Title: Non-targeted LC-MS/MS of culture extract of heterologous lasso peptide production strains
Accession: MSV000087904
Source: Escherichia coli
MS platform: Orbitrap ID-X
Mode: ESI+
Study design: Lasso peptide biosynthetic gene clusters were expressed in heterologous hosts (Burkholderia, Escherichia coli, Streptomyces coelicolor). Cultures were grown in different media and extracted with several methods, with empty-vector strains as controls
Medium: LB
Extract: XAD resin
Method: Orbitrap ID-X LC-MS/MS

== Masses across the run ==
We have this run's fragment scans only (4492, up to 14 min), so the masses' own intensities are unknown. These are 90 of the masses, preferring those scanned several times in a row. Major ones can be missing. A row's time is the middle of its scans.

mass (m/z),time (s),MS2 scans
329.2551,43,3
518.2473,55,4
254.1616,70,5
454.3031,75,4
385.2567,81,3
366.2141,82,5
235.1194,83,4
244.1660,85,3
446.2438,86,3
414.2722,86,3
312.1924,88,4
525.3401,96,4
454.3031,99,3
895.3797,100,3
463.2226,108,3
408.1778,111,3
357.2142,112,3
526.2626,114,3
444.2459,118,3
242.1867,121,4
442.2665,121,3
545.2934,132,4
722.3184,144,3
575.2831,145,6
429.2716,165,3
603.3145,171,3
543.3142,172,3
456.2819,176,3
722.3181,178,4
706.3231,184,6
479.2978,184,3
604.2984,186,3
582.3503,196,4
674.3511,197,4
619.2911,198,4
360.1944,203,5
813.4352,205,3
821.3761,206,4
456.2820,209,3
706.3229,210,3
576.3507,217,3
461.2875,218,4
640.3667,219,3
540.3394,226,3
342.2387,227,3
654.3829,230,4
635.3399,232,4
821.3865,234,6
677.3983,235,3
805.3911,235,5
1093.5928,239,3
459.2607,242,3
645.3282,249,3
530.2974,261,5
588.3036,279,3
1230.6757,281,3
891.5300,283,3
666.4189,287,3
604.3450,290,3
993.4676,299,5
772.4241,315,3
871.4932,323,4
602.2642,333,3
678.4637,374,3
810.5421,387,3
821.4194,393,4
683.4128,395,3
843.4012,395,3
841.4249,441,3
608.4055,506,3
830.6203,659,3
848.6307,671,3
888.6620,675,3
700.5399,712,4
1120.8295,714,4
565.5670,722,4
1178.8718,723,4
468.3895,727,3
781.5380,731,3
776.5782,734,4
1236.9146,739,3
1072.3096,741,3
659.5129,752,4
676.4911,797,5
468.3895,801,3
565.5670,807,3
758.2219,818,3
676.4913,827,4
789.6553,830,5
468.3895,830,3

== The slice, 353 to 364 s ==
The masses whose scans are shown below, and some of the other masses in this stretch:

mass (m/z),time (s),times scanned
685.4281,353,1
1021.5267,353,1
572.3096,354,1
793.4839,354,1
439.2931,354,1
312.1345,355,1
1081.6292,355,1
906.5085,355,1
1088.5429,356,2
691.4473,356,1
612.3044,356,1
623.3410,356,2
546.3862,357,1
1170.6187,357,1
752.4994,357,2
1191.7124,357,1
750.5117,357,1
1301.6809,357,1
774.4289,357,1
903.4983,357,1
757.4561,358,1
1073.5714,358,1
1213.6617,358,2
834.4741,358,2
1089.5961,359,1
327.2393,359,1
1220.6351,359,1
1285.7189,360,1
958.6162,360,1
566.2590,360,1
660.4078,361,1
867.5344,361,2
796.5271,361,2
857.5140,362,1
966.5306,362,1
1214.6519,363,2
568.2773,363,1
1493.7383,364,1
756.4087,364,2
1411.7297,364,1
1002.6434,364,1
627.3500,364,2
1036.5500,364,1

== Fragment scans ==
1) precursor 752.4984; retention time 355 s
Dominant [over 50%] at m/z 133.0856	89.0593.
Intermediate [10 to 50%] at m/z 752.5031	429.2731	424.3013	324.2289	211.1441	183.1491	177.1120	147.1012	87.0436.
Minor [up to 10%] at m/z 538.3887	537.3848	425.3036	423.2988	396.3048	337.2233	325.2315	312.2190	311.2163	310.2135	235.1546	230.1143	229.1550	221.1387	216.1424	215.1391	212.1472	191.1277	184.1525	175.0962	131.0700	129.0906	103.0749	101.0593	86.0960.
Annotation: C34H74NO16+; most likely C34H70O16 as [M+NH4]+. No structure assigned. Likely class: Organooxygen compounds.
Peaks:
  752.5031: C34H74NO16+ (precursor)
  324.2289: C19H32O4+•
  235.1546: C11H23O5+
  221.1387: C10H21O5+
  191.1277: C9H19O4+
  177.1120: C8H17O4+
  175.0962: C8H15O4+
  147.1012: C7H15O3+
  133.0856: C6H13O3+
  131.0700: C6H11O3+
  103.0749: C5H11O2+
  101.0593: C5H9O2+
  89.0593: C4H9O2+
  87.0436: C4H7O2+

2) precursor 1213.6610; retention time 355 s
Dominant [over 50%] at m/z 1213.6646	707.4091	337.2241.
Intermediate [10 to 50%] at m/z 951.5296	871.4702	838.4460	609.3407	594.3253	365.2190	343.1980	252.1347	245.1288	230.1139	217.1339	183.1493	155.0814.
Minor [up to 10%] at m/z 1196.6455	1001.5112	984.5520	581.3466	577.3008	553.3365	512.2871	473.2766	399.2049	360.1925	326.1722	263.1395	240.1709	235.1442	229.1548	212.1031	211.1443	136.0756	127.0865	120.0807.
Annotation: [M+H]+ of C61H88N12O14; a weak lead is CCC(C)C(NC(=O)C1CCCN1C(=O)CNC(=O)C1CCCN1C(=O)C(Cc1ccccc1)NC(=O)C1CCCN1C(=O)C(Cc1ccc(O)cc1)NC(=O)C(NC(=O)C(N)CC(C)C)C(C)C)C(=O)N1CCCC1C(=O)NC(CC(N)=O)C(=O)O or something close to it.
Peaks:
  1213.6646: C61H89N12O14+ (precursor)
  337.2241: C17H29N4O3+
  263.1395: C14H19N2O3+
  252.1347: C12H18N3O3+
  245.1288: C14H17N2O2+
  240.1709: C12H22N3O2+
  235.1442: C13H19N2O2+
  229.1548: C11H21N2O3+
  217.1339: C13H17N2O+
  212.1031: C9H14N3O3+
  211.1443: C11H19N2O2+
  183.1493: C10H19N2O+
  155.0814: C7H11N2O2+
  136.0756: C8H10NO+
  127.0865: C6H11N2O+
  120.0807: C8H10N+

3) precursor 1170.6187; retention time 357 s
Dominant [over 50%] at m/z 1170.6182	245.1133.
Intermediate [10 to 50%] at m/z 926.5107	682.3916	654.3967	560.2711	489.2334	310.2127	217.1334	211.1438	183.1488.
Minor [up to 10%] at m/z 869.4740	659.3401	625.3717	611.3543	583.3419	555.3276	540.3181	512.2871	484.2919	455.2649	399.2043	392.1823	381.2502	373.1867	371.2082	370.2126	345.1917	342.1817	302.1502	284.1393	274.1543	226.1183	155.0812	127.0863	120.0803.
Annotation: Fragments with one fitting formula: 127.0863 C6H11N2O+, 120.0803 C8H10N+.

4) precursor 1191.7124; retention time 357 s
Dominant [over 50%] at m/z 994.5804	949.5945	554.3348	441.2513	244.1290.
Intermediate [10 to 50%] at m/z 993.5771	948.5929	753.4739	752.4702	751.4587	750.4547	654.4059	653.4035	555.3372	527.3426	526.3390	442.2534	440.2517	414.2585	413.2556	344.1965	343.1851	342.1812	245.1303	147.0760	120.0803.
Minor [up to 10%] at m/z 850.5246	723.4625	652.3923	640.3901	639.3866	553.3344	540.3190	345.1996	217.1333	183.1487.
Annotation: C60H95N12O13+; most likely C60H94N12O13 as [M+H]+. No structure assigned. A better scan would help confirm this.
Peaks:
  413.2556: C23H33N4O3+
  344.1965: C19H26N3O3+
  342.1812: C19H24N3O3+
  244.1290: C10H18N3O4+
  217.1333: C13H17N2O+
  183.1487: C10H19N2O+
  147.0760: C5H11N2O3+
  120.0803: C8H10N+

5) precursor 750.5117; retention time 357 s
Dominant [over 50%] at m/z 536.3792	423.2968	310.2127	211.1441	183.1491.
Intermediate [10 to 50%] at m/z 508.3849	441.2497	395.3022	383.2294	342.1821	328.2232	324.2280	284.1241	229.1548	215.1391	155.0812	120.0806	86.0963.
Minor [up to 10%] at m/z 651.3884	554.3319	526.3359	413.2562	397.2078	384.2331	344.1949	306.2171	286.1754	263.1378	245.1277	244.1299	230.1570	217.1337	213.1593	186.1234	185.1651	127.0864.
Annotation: Tentative composition C38H68N7O8+.
Peaks:
  536.3792: C28H50N5O5+
  441.2497: C23H37O8+
  397.2078: C18H29N4O6+
  395.3022: C21H39N4O3+
  383.2294: C18H31N4O5+
  342.1821: C19H24N3O3+
  324.2280: C17H30N3O3+
  310.2127: C16H28N3O3+
  306.2171: C17H28N3O2+
  286.1754: C13H24N3O4+
  284.1241: C12H18N3O5+
  245.1277: C14H17N2O2+
  229.1548: C11H21N2O3+
  217.1337: C13H17N2O+
  215.1391: C10H19N2O3+
  213.1593: C11H21N2O2+
  211.1441: C11H19N2O2+
  186.1234: C8H16N3O2+
  185.1651: C10H21N2O+
  183.1491: C10H19N2O+
  155.0812: C7H11N2O2+
  127.0864: C6H11N2O+
  120.0806: C8H10N+
  86.0963: C5H12N+

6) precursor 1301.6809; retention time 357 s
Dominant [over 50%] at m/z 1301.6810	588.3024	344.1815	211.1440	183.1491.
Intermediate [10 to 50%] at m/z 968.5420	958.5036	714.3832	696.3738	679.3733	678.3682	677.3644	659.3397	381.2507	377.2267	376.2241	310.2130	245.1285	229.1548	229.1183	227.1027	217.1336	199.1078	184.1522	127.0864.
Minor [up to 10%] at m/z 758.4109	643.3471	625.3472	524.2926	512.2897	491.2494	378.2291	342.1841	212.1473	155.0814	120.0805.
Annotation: Fragments with one fitting formula: 155.0814 C7H11N2O2+, 127.0864 C6H11N2O+, 120.0805 C8H10N+.

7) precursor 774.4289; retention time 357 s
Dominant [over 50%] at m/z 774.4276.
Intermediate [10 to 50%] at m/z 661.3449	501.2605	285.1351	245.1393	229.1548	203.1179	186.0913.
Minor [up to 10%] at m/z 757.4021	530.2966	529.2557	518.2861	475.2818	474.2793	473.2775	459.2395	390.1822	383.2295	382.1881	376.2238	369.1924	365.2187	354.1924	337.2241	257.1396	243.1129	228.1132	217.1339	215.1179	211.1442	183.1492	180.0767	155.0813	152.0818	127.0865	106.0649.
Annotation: Fragments with one fitting formula: 155.0813 C7H11N2O2+, 152.0818 C7H10N3O+, 127.0865 C6H11N2O+, 106.0649 C7H8N+.

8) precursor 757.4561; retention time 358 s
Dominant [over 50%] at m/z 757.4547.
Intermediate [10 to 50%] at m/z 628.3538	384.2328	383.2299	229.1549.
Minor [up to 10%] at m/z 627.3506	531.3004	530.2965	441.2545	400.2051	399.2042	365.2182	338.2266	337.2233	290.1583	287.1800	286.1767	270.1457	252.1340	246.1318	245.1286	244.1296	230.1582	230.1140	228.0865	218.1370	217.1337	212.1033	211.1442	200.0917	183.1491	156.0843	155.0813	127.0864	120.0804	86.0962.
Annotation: Comes out with scan 1, and the two masses fit one molecule, C34H70O16, as [M+NH4]+ there and [M+Na]+ here. The ion is then C34H70NaO16+.

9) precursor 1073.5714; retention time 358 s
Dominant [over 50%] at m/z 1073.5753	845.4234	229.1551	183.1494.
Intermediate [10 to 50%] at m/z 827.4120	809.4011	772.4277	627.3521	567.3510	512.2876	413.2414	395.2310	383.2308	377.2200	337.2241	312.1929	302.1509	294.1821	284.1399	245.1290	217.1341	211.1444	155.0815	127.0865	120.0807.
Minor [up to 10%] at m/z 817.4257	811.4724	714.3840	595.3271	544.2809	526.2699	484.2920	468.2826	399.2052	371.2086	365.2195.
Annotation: Fragments with one fitting formula: 155.0815 C7H11N2O2+, 127.0865 C6H11N2O+, 120.0807 C8H10N+. Commonly read as 120.0807 (phenylalanine immonium), though other structures fit.

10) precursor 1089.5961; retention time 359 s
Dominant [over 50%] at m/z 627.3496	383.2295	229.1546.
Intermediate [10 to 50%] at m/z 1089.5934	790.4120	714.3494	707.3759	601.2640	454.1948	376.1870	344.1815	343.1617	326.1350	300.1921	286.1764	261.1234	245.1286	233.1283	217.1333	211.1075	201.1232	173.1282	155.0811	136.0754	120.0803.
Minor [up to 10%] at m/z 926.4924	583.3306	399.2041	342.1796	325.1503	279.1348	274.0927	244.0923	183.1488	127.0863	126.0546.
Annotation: [M+H]+ of C55H80N10O13; a weak lead is CCC(C)C(NC(=O)C1CCCN1C(=O)CNC(=O)C1CCCN1C(=O)C(Cc1ccccc1)NC(=O)C1CCCN1C(=O)C(Cc1ccc(O)cc1)NC(=O)C(NC(=O)C(CC(C)C)NC(=O)C(N)CO)C(C)C)C(=O)O or something close to it.
Peaks:
  1089.5934: C55H81N10O13+ (precursor)
  261.1234: C14H17N2O3+
  245.1286: C14H17N2O2+
  244.0923: C9H14N3O5+
  233.1283: C13H17N2O2+
  229.1546: C11H21N2O3+
  217.1333: C13H17N2O+
  211.1075: C10H15N2O3+
  201.1232: C9H17N2O3+
  183.1488: C10H19N2O+
  173.1282: C8H17N2O2+
  155.0811: C7H11N2O2+
  136.0754: C8H10NO+
  127.0863: C6H11N2O+
  126.0546: C6H8NO2+
  120.0803: C8H10N+

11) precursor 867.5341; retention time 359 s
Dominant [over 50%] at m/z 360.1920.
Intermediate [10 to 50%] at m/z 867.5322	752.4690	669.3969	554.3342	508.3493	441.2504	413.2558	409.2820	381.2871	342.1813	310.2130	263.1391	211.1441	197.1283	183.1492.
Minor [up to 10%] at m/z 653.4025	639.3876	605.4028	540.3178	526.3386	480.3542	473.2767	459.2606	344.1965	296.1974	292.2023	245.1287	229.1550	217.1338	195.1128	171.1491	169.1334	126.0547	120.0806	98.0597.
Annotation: Fragments with one fitting formula: 169.1334 C9H17N2O+, 120.0806 C8H10N+.

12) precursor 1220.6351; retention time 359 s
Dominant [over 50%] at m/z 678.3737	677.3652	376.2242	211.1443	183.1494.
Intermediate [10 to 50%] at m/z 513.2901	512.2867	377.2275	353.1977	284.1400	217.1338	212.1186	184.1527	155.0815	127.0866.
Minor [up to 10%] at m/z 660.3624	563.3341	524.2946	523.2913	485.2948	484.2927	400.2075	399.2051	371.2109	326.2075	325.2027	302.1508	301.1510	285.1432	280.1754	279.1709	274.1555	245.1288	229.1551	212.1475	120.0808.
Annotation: Fragments with one fitting formula: 155.0815 C7H11N2O2+, 127.0866 C6H11N2O+, 120.0808 C8H10N+.

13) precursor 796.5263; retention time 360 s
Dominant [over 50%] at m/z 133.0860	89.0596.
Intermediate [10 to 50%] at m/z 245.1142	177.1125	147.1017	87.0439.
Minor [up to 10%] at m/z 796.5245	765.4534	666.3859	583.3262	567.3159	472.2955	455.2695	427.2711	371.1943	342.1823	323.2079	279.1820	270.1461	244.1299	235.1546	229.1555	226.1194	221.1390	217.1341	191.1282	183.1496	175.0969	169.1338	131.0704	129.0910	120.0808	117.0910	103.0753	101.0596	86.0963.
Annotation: C36H78NO17+; most likely C36H74O17 as [M+NH4]+. No structure assigned. Likely class: Organooxygen compounds.
Peaks:
  796.5245: C36H78NO17+ (precursor)
  221.1390: C10H21O5+
  191.1282: C9H19O4+
  177.1125: C8H17O4+
  175.0969: C8H15O4+
  147.1017: C7H15O3+
  133.0860: C6H13O3+
  131.0704: C6H11O3+
  103.0753: C5H11O2+
  101.0596: C5H9O2+
  89.0596: C4H9O2+
  87.0439: C4H7O2+

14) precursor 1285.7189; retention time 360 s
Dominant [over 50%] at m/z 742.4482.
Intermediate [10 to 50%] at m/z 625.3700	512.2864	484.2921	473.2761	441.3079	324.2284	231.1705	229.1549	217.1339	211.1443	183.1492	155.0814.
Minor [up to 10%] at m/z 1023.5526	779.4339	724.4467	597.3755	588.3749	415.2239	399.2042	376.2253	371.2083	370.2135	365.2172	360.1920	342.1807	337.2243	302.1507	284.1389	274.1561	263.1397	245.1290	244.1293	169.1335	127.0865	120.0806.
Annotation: Fragments with one fitting formula: 155.0814 C7H11N2O2+, 127.0865 C6H11N2O+, 120.0806 C8H10N+.

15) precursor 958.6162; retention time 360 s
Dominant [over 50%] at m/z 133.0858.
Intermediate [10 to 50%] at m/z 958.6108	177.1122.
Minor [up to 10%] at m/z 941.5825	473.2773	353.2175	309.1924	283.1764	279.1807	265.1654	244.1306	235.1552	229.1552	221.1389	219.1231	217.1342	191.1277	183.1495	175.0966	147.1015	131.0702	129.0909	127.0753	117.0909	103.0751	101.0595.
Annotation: Fragments with one fitting formula: 133.0858 C6H13O3+, 131.0702 C6H11O3+. Commonly read as 133.0858 (polyethylene glycol unit), though other structures fit.

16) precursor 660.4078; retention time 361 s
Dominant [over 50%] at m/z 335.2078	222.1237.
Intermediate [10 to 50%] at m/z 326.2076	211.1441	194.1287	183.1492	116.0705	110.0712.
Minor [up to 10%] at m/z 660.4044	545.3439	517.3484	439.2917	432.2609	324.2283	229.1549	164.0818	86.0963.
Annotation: Fragments with one fitting formula: 116.0705 C5H10NO2+, 110.0712 C5H8N3+, 86.0963 C5H12N+. Commonly read as 110.0712 (histidine immonium), though other structures fit. Tentative formulas, best first: C32H58N3O11+, score 0.11.

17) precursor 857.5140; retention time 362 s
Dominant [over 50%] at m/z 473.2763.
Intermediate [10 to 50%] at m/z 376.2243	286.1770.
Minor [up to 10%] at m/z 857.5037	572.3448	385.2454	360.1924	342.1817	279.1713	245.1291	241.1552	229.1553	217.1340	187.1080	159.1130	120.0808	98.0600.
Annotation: Fragments with one fitting formula: 159.1130 C7H15N2O2+, 120.0808 C8H10N+.

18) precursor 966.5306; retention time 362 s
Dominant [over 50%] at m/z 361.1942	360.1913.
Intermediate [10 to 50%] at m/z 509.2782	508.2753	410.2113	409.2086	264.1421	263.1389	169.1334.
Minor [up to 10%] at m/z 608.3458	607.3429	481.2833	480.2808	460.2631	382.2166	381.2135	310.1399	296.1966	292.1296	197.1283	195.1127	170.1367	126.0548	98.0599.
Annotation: C48H72N9O12+; most likely C48H71N9O12 as [M+H]+. No structure assigned. A better scan would help confirm this.
Peaks:
  360.1913: C19H26N3O4+
  263.1389: C14H19N2O3+
  169.1334: C9H17N2O+

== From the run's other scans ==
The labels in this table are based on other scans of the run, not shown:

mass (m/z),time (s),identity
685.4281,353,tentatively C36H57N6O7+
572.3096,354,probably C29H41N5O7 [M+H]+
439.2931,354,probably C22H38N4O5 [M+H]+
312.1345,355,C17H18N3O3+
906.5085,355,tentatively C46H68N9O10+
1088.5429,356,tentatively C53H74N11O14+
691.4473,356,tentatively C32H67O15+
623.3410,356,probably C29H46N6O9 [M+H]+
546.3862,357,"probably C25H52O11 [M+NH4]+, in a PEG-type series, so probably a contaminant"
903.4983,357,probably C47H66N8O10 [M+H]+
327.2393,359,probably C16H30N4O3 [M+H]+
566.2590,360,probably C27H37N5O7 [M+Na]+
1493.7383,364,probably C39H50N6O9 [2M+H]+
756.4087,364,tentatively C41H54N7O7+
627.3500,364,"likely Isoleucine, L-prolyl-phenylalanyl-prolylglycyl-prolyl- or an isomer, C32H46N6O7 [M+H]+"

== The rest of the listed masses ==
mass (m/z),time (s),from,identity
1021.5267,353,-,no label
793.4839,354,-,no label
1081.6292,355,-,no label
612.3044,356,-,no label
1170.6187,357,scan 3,no label
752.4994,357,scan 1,"probably C34H70O16 [M+NH4]+, in a PEG-type series, so probably a contaminant"
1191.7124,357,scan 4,probably C60H94N12O13 [M+H]+
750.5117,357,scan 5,tentatively C38H68N7O8+
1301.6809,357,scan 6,no label
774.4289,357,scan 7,no label
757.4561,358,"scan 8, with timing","probably [M+Na]+ of the molecule that gives 752.4994 (C34H70O16), in a PEG-type series, so probably a contaminant"
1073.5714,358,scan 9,no label
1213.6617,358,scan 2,"tentatively CCC(C)C(NC(=O)C1CCCN1C(=O)CNC(=O)C1CCCN1C(=O)C(Cc1ccccc1)NC(=O)C1CCCN1C(=O)C(Cc1ccc(O)cc1)NC(=O)C(NC(=O)C(N)CC(C)C)C(C)C)C(=O)N1CCCC1C(=O)NC(CC(N)=O)C(=O)O or an isomer, C61H88N12O14 [M+H]+"
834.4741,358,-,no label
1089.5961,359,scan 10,"tentatively CCC(C)C(NC(=O)C1CCCN1C(=O)CNC(=O)C1CCCN1C(=O)C(Cc1ccccc1)NC(=O)C1CCCN1C(=O)C(Cc1ccc(O)cc1)NC(=O)C(NC(=O)C(CC(C)C)NC(=O)C(N)CO)C(C)C)C(=O)O or an isomer, C55H80N10O13 [M+H]+"
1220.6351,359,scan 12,no label
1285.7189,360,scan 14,no label
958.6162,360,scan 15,no label
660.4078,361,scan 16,no label
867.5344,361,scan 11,no label
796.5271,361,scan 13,"probably C36H74O17 [M+NH4]+, in a PEG-type series, so probably a contaminant"
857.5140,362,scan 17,no label
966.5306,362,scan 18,probably C48H71N9O12 [M+H]+
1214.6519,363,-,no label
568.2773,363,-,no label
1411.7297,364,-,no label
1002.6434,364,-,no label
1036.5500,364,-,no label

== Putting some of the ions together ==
- At 357 s, 2 masses probably come from one molecule, C34H70O16, in a PEG-type series, so probably a contaminant: 752.4994 [M+NH4]+ and 757.4561 [M+Na]+.